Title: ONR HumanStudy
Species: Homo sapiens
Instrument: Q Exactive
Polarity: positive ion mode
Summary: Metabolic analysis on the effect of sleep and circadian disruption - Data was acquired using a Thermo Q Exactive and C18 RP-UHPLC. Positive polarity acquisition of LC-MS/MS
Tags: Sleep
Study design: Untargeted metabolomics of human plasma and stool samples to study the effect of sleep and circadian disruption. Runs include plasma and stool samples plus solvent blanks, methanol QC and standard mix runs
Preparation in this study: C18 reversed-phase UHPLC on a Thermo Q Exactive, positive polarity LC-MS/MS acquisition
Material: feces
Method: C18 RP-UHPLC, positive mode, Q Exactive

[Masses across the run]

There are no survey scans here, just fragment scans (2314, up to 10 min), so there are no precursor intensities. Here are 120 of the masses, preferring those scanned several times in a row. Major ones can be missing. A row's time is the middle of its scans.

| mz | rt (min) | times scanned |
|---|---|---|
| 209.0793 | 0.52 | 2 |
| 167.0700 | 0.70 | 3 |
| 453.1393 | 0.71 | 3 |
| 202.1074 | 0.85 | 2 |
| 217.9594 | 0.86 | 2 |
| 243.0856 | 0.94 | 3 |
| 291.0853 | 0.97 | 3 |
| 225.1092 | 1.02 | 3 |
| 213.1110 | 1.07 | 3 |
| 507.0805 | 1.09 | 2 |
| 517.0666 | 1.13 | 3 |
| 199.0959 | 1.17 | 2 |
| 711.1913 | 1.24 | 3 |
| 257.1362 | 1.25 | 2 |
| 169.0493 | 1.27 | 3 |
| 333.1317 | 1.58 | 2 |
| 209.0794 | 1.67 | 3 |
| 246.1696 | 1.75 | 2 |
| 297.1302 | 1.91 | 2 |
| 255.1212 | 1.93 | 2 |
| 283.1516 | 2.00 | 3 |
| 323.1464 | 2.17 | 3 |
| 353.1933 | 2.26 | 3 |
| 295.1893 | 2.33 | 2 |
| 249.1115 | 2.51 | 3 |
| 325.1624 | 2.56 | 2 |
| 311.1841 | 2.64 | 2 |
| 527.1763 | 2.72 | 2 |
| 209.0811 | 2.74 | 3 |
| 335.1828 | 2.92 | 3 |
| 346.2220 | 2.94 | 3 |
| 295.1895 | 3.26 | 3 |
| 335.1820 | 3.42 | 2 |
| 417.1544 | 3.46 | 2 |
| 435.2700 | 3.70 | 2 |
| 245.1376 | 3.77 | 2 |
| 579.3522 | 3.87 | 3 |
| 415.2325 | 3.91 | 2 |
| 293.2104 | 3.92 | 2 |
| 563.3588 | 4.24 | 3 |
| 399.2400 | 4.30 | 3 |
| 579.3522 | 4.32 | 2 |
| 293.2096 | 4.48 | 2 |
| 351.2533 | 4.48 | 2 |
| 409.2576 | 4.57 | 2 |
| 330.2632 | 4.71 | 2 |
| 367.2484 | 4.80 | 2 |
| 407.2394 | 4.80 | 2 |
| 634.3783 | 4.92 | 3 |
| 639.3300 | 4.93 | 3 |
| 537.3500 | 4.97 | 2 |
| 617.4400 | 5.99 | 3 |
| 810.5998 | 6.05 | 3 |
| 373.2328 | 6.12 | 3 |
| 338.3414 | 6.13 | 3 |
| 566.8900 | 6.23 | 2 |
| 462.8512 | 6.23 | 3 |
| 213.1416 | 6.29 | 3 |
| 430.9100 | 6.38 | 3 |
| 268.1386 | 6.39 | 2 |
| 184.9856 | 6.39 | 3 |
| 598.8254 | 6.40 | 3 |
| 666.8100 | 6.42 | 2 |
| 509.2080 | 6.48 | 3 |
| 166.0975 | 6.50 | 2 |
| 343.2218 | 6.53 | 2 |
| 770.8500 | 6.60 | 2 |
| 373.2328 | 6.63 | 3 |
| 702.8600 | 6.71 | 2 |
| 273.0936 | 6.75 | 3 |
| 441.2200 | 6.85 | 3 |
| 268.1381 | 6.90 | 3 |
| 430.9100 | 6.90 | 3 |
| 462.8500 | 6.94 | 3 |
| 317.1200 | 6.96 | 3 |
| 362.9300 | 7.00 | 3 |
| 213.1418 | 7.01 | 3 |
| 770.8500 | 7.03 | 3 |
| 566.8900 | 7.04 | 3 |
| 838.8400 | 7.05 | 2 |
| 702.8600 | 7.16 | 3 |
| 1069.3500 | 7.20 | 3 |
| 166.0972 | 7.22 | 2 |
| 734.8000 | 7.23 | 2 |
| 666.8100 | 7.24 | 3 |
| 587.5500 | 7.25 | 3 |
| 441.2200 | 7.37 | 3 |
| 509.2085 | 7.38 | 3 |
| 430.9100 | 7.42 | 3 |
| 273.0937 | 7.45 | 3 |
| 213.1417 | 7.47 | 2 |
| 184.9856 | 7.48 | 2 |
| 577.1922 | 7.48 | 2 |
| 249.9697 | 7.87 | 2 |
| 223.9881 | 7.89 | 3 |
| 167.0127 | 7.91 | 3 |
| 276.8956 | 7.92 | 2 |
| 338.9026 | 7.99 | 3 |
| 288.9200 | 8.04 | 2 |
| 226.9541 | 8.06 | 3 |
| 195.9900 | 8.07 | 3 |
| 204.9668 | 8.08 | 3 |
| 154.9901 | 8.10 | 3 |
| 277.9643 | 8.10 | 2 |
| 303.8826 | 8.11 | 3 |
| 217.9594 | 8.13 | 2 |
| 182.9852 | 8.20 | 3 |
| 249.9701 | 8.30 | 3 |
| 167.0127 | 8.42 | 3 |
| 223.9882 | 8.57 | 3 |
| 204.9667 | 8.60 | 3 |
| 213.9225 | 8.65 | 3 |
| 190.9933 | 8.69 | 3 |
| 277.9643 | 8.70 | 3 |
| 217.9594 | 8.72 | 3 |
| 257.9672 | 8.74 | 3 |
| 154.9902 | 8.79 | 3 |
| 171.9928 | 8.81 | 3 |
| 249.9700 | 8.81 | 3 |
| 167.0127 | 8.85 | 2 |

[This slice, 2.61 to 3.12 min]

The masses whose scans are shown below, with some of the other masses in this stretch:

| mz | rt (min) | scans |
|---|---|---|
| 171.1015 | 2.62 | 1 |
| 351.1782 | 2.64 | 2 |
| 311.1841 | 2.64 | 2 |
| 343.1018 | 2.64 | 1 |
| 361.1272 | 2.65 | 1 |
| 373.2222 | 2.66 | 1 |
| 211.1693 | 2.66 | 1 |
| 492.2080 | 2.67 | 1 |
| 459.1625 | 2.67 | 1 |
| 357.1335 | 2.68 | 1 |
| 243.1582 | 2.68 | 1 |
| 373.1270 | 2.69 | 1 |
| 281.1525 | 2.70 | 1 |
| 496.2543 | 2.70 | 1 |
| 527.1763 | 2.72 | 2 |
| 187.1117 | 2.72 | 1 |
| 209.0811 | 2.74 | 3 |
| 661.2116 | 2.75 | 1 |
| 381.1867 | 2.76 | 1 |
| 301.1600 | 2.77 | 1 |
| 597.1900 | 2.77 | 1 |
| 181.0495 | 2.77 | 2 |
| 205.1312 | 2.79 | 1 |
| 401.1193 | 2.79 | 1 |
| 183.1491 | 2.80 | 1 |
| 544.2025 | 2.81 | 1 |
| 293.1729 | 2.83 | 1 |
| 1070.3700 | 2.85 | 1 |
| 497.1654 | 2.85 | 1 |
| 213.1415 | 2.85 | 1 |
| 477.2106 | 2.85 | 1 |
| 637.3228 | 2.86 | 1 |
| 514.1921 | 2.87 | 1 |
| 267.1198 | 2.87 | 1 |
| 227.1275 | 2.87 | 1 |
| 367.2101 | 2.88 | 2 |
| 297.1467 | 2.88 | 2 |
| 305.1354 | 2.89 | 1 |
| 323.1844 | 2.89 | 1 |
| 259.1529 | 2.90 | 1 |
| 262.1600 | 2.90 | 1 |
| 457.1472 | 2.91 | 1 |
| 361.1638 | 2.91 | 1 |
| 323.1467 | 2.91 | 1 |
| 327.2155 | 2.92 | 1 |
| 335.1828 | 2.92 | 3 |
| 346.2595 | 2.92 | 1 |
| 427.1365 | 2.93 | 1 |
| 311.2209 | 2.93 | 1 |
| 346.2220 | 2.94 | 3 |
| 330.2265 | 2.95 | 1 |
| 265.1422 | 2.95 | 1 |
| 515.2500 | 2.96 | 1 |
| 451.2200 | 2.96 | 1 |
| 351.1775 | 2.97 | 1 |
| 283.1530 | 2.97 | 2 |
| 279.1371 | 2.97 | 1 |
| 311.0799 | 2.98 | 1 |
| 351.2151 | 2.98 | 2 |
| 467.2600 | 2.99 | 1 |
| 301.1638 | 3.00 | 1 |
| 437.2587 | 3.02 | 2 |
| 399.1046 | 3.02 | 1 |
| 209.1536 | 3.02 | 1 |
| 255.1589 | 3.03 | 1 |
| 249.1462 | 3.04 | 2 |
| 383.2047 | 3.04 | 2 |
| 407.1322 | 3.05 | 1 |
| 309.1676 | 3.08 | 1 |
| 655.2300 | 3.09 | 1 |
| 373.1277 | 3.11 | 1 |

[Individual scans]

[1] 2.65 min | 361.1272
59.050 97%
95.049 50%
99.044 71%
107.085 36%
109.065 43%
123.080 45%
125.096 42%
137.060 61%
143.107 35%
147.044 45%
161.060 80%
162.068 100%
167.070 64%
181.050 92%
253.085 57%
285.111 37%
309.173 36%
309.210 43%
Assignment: Best ion formula, uncertain: C19H21O7+. (p = 0.76).
Fragment ions:
- 285.111 C17H17O4+
- 253.085 C16H13O3+
- 181.050 C9H9O4+
- 167.070 C9H11O3+
- 162.068 C10H10O2+•
- 161.060 C10H9O2+
- 147.044 C9H7O2+
- 143.107 C8H15O2+
- 137.060 C8H9O2+
- 109.065 C7H9O+
- 107.085 C8H11+
- 99.044 C5H7O2+
- 95.049 C6H7O+
- 59.050 C3H7O+

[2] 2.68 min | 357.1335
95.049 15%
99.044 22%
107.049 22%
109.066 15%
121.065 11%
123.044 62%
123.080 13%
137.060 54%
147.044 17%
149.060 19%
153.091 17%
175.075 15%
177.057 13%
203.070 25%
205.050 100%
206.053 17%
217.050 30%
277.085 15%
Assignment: Ion C20H21O6+, likely [M+H]+ of C20H20O6; structure open. (p = 0.74).
Fragment ions:
- 277.085 C18H13O3+
- 217.050 C12H9O4+
- 205.050 C11H9O4+
- 203.070 C12H11O3+
- 175.075 C11H11O2+
- 153.091 C9H13O2+
- 149.060 C9H9O2+
- 147.044 C9H7O2+
- 137.060 C8H9O2+
- 123.044 C7H7O2+
- 121.065 C8H9O+
- 107.049 C7H7O+
- 99.044 C5H7O2+
- 95.049 C6H7O+

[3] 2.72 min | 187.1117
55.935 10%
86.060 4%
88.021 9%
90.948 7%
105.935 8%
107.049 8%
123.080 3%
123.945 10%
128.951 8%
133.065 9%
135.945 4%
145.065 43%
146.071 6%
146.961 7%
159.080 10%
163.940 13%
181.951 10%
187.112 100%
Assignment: Ion formula C13H15O+; adduct and structure open. This scan alone may not settle the call.

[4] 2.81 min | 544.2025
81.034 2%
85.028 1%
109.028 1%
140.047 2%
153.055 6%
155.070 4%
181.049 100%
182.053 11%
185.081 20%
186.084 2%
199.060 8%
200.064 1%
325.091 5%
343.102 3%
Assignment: Tentatively COc1cc(C(=O)OCC2OC(Oc3cc(OC)c(OC)c(OC)c3)C(O)C(O)C2O)cc(OC)c1O or a related isomer (C24H30O13, [M+NH4]+). (p = 0.53).
Fragment ions:
- 325.091 C15H17O8+
- 199.060 C9H11O5+
- 185.081 C9H13O4+
- 181.049 C9H9O4+
- 155.070 C8H11O3+
- 153.055 C8H9O3+
Possible structures for C24H30O13 [M+NH4]+ (probability):
- COc1cc(C(=O)OCC2OC(Oc3cc(OC)c(OC)c(OC)c3)C(O)C(O)C2O)cc(OC)c1O, p=0.38
- not listed, p=0.62

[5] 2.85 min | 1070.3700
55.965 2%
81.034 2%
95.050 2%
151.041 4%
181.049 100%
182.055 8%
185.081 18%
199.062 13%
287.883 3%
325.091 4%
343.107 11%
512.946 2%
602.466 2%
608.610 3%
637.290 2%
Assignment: Comes out with scan 4, and the two masses fit one molecule, C24H30O13, as [M+NH4]+ there and [2M+NH4]+ here. So this ion is probably C48H64NO26+.
Fragment ions:
- 343.107 C18H17NO6+•
- 199.062 C12H9NO2+•
- 185.081 C9H13O4+
- 181.049 C9H9O4+

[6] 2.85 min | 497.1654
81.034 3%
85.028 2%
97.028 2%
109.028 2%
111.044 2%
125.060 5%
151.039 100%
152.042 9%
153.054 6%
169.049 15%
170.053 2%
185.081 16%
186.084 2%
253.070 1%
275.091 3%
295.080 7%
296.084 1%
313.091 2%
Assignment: Tentatively COc1cc(C(=O)OCC2OC(Oc3cc(OC)c(OC)c(OC)c3)C(O)C(O)C2O)ccc1O or a related isomer (C23H28O12, [M+H]+). (p = 0.53).
Fragment ions:
- 295.080 C14H15O7+
- 185.081 C9H13O4+
- 169.049 C8H9O4+
- 153.054 C8H9O3+
- 151.039 C8H7O3+
- 125.060 C7H9O2+
Possible structures for C23H28O12 [M+H]+ (probability):
- COc1cc(C(=O)OCC2OC(Oc3cc(OC)c(OC)c(OC)c3)C(O)C(O)C2O)ccc1O, p=0.42
- not listed, p=0.58

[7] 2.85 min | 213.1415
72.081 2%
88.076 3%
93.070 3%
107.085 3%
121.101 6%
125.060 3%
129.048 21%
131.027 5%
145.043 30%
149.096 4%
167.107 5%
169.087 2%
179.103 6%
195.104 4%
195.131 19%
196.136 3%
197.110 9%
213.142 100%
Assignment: Losses from the precursor: H2O to 195.131. Low-mass fragments fit 121.101 C9H13+, 107.085 C8H11+, 93.070 C7H9+, 72.081 C4H10N+.

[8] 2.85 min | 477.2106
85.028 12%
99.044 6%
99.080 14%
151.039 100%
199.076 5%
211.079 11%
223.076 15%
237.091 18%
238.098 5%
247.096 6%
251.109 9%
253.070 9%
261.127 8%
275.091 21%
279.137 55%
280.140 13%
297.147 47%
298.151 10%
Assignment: Ion C25H33O9+, likely [M+H]+ of C25H32O9; structure open. This scan alone may not settle the call. (p = 0.83).
Fragment ions:
- 297.147 C19H21O3+
- 279.137 C19H19O2+
- 275.091 C15H15O5+
- 261.127 C19H17O+
- 253.070 C12H13O6+
- 247.096 C14H15O4+
- 237.091 C16H13O2+
- 223.076 C15H11O2+
- 199.076 C13H11O2+
- 151.039 C8H7O3+
- 99.080 C6H11O+
- 99.044 C5H7O2+
- 85.028 C4H5O2+

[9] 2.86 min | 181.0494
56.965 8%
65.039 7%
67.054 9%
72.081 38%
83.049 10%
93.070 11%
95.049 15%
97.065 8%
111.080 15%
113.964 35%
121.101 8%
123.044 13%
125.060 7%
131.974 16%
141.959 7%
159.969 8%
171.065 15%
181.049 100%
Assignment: Ion formula C9H9O4+; adduct and structure open.

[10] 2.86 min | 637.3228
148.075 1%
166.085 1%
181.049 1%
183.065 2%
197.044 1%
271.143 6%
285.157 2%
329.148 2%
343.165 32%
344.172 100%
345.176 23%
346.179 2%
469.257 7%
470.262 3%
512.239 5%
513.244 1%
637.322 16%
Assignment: Ion C34H45N4O8+, likely [2M+H]+ of C17H22N2O4; structure open. Another ion of the same compound would help confirm this. (p = 0.73).
Fragment ions:
- 637.322 precursor
- 343.165 C19H23N2O4+
- 271.143 C16H19N2O2+

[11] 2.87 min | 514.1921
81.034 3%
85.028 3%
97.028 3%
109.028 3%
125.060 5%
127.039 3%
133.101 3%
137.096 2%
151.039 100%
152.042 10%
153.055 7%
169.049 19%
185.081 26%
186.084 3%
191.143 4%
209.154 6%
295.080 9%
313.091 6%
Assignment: Appears at about the same time as scan 6, and together they fit one molecule, C23H28O12, as [M+H]+ there and [M+NH4]+ here. Tentatively COc1cc(C(=O)OCC2OC(Oc3cc(OC)c(OC)c(OC)c3)C(O)C(O)C2O)ccc1O or a related isomer (C23H28O12, [M+NH4]+). (p = 0.53).
Fragment ions:
- 313.091 C14H17O8+
- 295.080 C14H15O7+
- 209.154 C13H21O2+
- 191.143 C13H19O+
- 185.081 C9H13O4+
- 169.049 C8H9O4+
- 153.055 C8H9O3+
- 151.039 C8H7O3+
- 125.060 C7H9O2+
Possible structures for C23H28O12 [M+NH4]+ (probability):
- COc1cc(C(=O)OCC2OC(Oc3cc(OC)c(OC)c(OC)c3)C(O)C(O)C2O)ccc1O, p=0.30
- not listed, p=0.70

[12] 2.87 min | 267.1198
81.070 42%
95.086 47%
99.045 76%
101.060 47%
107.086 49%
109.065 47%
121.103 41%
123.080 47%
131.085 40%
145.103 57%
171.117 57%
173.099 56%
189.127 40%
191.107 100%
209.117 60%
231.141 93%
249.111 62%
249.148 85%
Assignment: Low-mass fragments fit 131.085 C10H11+, 107.086 C8H11+, 99.045 C5H7O2+, 95.086 C7H11+, 81.070 C6H9+.

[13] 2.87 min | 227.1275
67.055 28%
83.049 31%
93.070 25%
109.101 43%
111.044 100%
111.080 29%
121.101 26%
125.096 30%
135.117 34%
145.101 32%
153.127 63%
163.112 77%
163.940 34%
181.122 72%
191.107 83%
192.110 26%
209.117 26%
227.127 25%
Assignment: Ion C12H19O4+, likely [M+H]+ of C12H18O4; structure open. (p = 0.81).
Fragment ions:
- 227.127 precursor
- 209.117 C12H17O3+
- 191.107 C12H15O2+
- 181.122 C11H17O2+
- 163.112 C11H15O+
- 153.127 C10H17O+
- 145.101 C11H13+
- 135.117 C10H15+
- 121.101 C9H13+
- 111.080 C7H11O+
- 111.044 C6H7O2+
- 109.101 C8H13+
- 93.070 C7H9+
- 83.049 C5H7O+
- 67.055 C5H7+

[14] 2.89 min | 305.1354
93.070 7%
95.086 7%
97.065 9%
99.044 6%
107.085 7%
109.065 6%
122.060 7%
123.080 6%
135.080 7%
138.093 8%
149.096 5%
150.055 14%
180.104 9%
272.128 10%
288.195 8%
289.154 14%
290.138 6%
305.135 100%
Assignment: Ion C15H22NaO5+, likely [M+Na]+ of C15H22O5; structure open.

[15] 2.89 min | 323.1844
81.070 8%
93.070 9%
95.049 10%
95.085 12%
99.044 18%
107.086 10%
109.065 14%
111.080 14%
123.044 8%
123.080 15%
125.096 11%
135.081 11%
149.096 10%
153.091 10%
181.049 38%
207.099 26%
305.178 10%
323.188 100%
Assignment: Low-mass fragments fit 107.086 C8H11+, 95.085 C7H11+, 93.070 C7H9+, 81.070 C6H9+.

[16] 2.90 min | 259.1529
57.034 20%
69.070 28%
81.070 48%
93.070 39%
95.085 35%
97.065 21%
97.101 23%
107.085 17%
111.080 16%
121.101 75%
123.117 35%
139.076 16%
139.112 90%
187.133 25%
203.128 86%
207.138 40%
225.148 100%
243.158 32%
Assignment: Losses from the precursor: C6H10O5 to 97.101. Candidate ion formulas, none certain: C13H23O5+ 0.75. Top candidate: [M+H]+ of C13H22O5. If C13H23O5+: assigned ions: 203.128 C10H19O4+, 187.133 C10H19O3+, 139.112 C9H15O+, 139.076 C8H11O2+, 123.117 C9H15+, 121.101 C9H13+, 111.080 C7H11O+, 107.085 C8H11+, 97.101 C7H13+, 97.065 C6H9O+, 95.085 C7H11+, 93.070 C7H9+, 81.070 C6H9+, 69.070 C5H9+, 57.034 C3H5O+.

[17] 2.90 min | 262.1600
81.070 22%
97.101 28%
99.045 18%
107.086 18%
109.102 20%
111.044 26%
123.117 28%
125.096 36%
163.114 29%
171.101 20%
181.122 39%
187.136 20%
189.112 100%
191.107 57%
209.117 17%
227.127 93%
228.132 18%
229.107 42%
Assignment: Low-mass fragments fit 123.117 C9H15+, 99.045 C5H7O2+, 97.101 C7H13+, 81.070 C6H9+.

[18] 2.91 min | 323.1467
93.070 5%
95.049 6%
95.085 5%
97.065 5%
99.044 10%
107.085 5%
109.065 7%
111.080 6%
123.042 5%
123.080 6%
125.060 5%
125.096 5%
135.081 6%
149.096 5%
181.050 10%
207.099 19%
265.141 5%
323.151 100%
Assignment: Low-mass fragments fit 107.085 C8H11+, 95.085 C7H11+, 93.070 C7H9+. Candidate ion formulas, none certain: C15H24NaO6+ 0.10.

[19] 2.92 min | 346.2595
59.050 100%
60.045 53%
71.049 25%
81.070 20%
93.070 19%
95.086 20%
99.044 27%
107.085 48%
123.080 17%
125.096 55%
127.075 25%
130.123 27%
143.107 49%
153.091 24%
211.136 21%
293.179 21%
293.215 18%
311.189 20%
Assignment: Best ion formula, uncertain: C18H36NO5+. (p = 0.80).
Fragment ions:
- 153.091 C9H13O2+
- 143.107 C8H15O2+
- 127.075 C7H11O2+
- 107.085 C8H11+
- 99.044 C5H7O2+
- 95.086 C7H11+
- 93.070 C7H9+
- 81.070 C6H9+
- 71.049 C4H7O+
- 59.050 C3H7O+

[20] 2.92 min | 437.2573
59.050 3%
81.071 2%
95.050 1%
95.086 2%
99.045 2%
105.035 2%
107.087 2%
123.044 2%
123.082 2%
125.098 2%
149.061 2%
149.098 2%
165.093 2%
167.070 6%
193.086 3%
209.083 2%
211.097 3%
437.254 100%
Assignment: Low-mass fragments fit 107.087 C8H11+, 99.045 C5H7O2+, 95.086 C7H11+, 95.050 C6H7O+, 81.071 C6H9+, 59.050 C3H7O+.

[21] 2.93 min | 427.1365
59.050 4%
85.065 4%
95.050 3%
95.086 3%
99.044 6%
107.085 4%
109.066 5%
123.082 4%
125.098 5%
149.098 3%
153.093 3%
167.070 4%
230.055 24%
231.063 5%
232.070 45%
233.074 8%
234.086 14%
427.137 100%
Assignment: Ion C21H24NaO8+, likely [M+Na]+ of C21H24O8; structure open. This scan alone may not settle the call. (p = 0.72).
Fragment ions:
- 427.137 precursor
- 234.086 C11H15NaO4+•
- 232.070 C11H13NaO4+•
- 231.063 C11H12NaO4+
- 230.055 C11H11NaO4+•
- 167.070 C9H11O3+
- 107.085 C8H11+
- 99.044 C5H7O2+
- 95.086 C7H11+
- 95.050 C6H7O+
- 85.065 C5H9O+
- 59.050 C3H7O+

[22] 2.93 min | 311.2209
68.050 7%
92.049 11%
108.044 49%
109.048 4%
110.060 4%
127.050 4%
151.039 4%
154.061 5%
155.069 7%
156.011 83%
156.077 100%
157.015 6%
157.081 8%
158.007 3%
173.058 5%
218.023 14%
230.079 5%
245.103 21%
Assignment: Best ion formula, uncertain: C18H31O4+. This scan alone may not settle the call.

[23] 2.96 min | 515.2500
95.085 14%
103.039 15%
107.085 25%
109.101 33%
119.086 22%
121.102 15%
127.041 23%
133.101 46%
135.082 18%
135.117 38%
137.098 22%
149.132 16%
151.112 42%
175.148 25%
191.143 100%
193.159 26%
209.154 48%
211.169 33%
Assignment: Ion C25H39O11+, likely [M+H]+ of C25H38O11; structure open. (p = 0.89).
Fragment ions:
- 211.169 C13H23O2+
- 209.154 C13H21O2+
- 193.159 C13H21O+
- 191.143 C13H19O+
- 175.148 C13H19+
- 151.112 C10H15O+
- 149.132 C11H17+
- 135.117 C10H15+
- 133.101 C10H13+
- 119.086 C9H11+
- 109.101 C8H13+
- 107.085 C8H11+
- 103.039 C4H7O3+
- 95.085 C7H11+
Possible structures for C25H38O11 [M+H]+ (probability):
- CC1=CC(=O)CC(C)(C)C1C=CC(C)OC1OC(CO)C(O)C(OC(=O)CC(C)(O)CC(=O)O)C1O (in silico), p=0.11
- CC1=CC(=O)CC(C)(C)C1C=CC(C)OC1OC(COC(=O)CC(C)(O)CC(=O)O)C(O)C(O)C1O (in silico), p=0.03
- not listed, p=0.86

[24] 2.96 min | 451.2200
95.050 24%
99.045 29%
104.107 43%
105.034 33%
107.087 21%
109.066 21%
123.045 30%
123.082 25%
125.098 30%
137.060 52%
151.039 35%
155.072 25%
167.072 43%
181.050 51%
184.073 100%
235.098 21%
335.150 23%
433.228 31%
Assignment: Low-mass fragments fit 123.045 C7H7O2+, 109.066 C7H9O+, 104.107 C5H14NO+, 99.045 C5H7O2+, 95.050 C6H7O+. Possible markers: 104.107 (choline).

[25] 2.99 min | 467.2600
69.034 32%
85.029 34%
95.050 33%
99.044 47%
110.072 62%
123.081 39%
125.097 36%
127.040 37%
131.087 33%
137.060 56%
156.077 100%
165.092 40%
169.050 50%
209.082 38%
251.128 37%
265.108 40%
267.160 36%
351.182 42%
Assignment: Low-mass fragments fit 95.050 C6H7O+, 85.029 C4H5O2+, 69.034 C4H5O+.

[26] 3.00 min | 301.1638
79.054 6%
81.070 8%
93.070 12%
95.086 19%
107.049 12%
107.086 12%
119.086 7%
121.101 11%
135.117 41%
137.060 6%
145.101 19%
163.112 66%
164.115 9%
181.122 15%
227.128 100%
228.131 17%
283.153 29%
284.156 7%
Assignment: Ion C15H25O6+, likely [M+H]+ of C15H24O6; structure open. (p = 0.73).
Fragment ions:
- 283.153 C15H23O5+
- 227.128 C12H19O4+
- 181.122 C11H17O2+
- 163.112 C11H15O+
- 145.101 C11H13+
- 137.060 C8H9O2+
- 135.117 C10H15+
- 121.101 C9H13+
- 119.086 C9H11+
- 107.086 C8H11+
- 107.049 C7H7O+
- 95.086 C7H11+
- 93.070 C7H9+
- 81.070 C6H9+
- 79.054 C6H7+

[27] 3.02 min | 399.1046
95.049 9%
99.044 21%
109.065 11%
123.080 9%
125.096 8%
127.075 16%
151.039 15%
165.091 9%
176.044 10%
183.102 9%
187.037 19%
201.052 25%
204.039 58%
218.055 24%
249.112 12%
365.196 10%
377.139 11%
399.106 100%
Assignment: Best ion formula, uncertain: C19H20NaO8+. (p = 0.74).
Fragment ions:
- 399.106 precursor
- 249.112 C14H17O4+
- 218.055 C10H11NaO4+•
- 204.039 C9H9NaO4+•
- 201.052 C10H10NaO3+
- 187.037 C9H8NaO3+
- 183.102 C10H15O3+
- 176.044 C8H9NaO3+•
- 165.091 C10H13O2+
- 151.039 C8H7O3+
- 127.075 C7H11O2+
- 109.065 C7H9O+
- 99.044 C5H7O2+
- 95.049 C6H7O+

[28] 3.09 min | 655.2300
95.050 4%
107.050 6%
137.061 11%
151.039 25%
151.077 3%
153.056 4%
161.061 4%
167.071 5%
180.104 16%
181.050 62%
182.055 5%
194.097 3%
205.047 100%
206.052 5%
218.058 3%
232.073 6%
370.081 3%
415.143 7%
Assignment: Low-mass fragments fit 137.061 C8H9O2+, 107.050 C7H7O+.

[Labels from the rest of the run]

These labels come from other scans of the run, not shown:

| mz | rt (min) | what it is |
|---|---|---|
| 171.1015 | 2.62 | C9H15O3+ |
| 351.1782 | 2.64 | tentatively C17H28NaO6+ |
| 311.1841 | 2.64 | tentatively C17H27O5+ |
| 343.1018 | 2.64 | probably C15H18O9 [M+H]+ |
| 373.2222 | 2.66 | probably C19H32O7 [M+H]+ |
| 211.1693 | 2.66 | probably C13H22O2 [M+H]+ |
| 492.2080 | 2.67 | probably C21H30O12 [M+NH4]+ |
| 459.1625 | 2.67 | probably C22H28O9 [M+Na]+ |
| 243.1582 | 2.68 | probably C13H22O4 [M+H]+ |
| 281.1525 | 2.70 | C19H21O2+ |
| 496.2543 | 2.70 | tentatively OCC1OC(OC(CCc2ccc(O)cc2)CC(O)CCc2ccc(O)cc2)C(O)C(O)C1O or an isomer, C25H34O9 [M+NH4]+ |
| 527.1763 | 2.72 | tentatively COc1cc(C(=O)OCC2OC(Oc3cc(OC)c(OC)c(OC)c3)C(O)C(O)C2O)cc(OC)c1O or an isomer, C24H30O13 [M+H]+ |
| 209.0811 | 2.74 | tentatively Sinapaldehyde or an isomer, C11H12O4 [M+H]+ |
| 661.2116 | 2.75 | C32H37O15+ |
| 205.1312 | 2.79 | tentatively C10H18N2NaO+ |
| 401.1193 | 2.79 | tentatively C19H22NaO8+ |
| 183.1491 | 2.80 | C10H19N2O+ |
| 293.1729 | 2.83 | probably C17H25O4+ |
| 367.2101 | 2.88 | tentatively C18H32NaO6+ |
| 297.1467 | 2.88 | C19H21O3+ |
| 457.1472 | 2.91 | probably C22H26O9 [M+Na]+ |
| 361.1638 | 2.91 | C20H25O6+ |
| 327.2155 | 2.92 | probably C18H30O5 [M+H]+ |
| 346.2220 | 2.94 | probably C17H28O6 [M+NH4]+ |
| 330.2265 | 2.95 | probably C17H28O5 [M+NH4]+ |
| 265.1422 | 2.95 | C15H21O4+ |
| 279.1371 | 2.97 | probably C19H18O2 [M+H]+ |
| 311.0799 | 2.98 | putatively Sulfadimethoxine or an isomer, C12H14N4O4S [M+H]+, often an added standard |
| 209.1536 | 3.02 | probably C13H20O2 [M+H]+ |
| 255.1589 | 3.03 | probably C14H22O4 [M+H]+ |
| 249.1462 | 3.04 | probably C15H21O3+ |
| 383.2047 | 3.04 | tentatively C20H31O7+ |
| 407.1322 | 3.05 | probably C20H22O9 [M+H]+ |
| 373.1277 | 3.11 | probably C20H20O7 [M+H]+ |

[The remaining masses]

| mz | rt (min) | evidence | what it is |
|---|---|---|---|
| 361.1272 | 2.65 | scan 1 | tentatively C19H21O7+ |
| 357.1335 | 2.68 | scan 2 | probably C20H20O6 [M+H]+ |
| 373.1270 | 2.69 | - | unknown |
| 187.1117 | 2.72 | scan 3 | probably C13H15O+ |
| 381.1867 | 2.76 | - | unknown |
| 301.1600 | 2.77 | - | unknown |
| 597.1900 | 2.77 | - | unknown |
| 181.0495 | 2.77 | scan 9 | probably C9H9O4+ |
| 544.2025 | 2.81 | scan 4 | tentatively COc1cc(C(=O)OCC2OC(Oc3cc(OC)c(OC)c(OC)c3)C(O)C(O)C2O)cc(OC)c1O or an isomer, C24H30O13 [M+NH4]+ |
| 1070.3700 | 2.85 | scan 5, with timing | probably [2M+NH4]+ of the molecule that gives 544.2025 (C24H30O13) |
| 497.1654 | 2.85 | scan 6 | tentatively COc1cc(C(=O)OCC2OC(Oc3cc(OC)c(OC)c(OC)c3)C(O)C(O)C2O)ccc1O or an isomer, C23H28O12 [M+H]+ |
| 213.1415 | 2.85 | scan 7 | unknown |
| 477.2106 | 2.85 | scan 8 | probably C25H32O9 [M+H]+ |
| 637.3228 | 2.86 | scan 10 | probably C17H22N2O4 [2M+H]+ |
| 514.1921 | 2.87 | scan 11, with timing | probably [M+NH4]+ of the molecule that gives 497.1654 (C23H28O12) |
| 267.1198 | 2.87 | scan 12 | unknown |
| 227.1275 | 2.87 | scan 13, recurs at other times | probably C12H18O4 [M+H]+ (perhaps background, or a peak's tail) |
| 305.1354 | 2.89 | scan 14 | probably C15H22O5 [M+Na]+ |
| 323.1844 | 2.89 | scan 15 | unknown |
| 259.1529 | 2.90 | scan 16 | unknown |
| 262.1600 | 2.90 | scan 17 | unknown |
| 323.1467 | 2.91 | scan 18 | unknown |
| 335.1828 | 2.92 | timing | probably [M+Na]+ of the molecule that gives 330.2265 (C17H28O5) |
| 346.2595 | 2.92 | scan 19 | tentatively C18H36NO5+ |
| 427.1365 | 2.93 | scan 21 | probably C21H24O8 [M+Na]+ |
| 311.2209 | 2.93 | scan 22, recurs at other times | tentatively C18H31O4+ (perhaps background, or a peak's tail) |
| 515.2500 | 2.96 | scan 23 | probably C25H38O11 [M+H]+ |
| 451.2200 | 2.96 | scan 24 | unknown |
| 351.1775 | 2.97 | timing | probably [M+Na]+ of the molecule that gives 346.2220 (C17H28O6) |
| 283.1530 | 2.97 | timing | probably [M+H-H2O]+ of the molecule that gives 301.1638 (C15H24O6) |
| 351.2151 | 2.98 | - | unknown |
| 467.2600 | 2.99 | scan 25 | unknown |
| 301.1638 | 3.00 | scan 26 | probably C15H24O6 [M+H]+ |
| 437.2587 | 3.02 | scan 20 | unknown |
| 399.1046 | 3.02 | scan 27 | tentatively C19H20NaO8+ |
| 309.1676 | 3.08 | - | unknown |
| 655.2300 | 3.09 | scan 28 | unknown |

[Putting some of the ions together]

- At 2.81 min, 2 masses probably come from one molecule, tentatively COc1cc(C(=O)OCC2OC(Oc3cc(OC)c(OC)c(OC)c3)C(O)C(O)C2O)cc(OC)c1O or an isomer (C24H30O13): 544.2025 [M+NH4]+ and 1070.3700 [2M+NH4]+.
- At 2.85 min, 2 masses probably come from one molecule, tentatively COc1cc(C(=O)OCC2OC(Oc3cc(OC)c(OC)c(OC)c3)C(O)C(O)C2O)ccc1O or an isomer (C23H28O12): 497.1654 [M+H]+ and 514.1921 [M+NH4]+.
- At 2.94 min, 2 masses probably come from one molecule, C17H28O6: 346.2220 [M+NH4]+ and 351.1775 [M+Na]+.
- At 2.95 min, 2 masses probably come from one molecule, C17H28O5: 330.2265 [M+NH4]+ and 335.1828 [M+Na]+.
- At 3.00 min, 2 masses probably come from one molecule, C15H24O6: 301.1638 [M+H]+ and 283.1530 [M+H-H2O]+.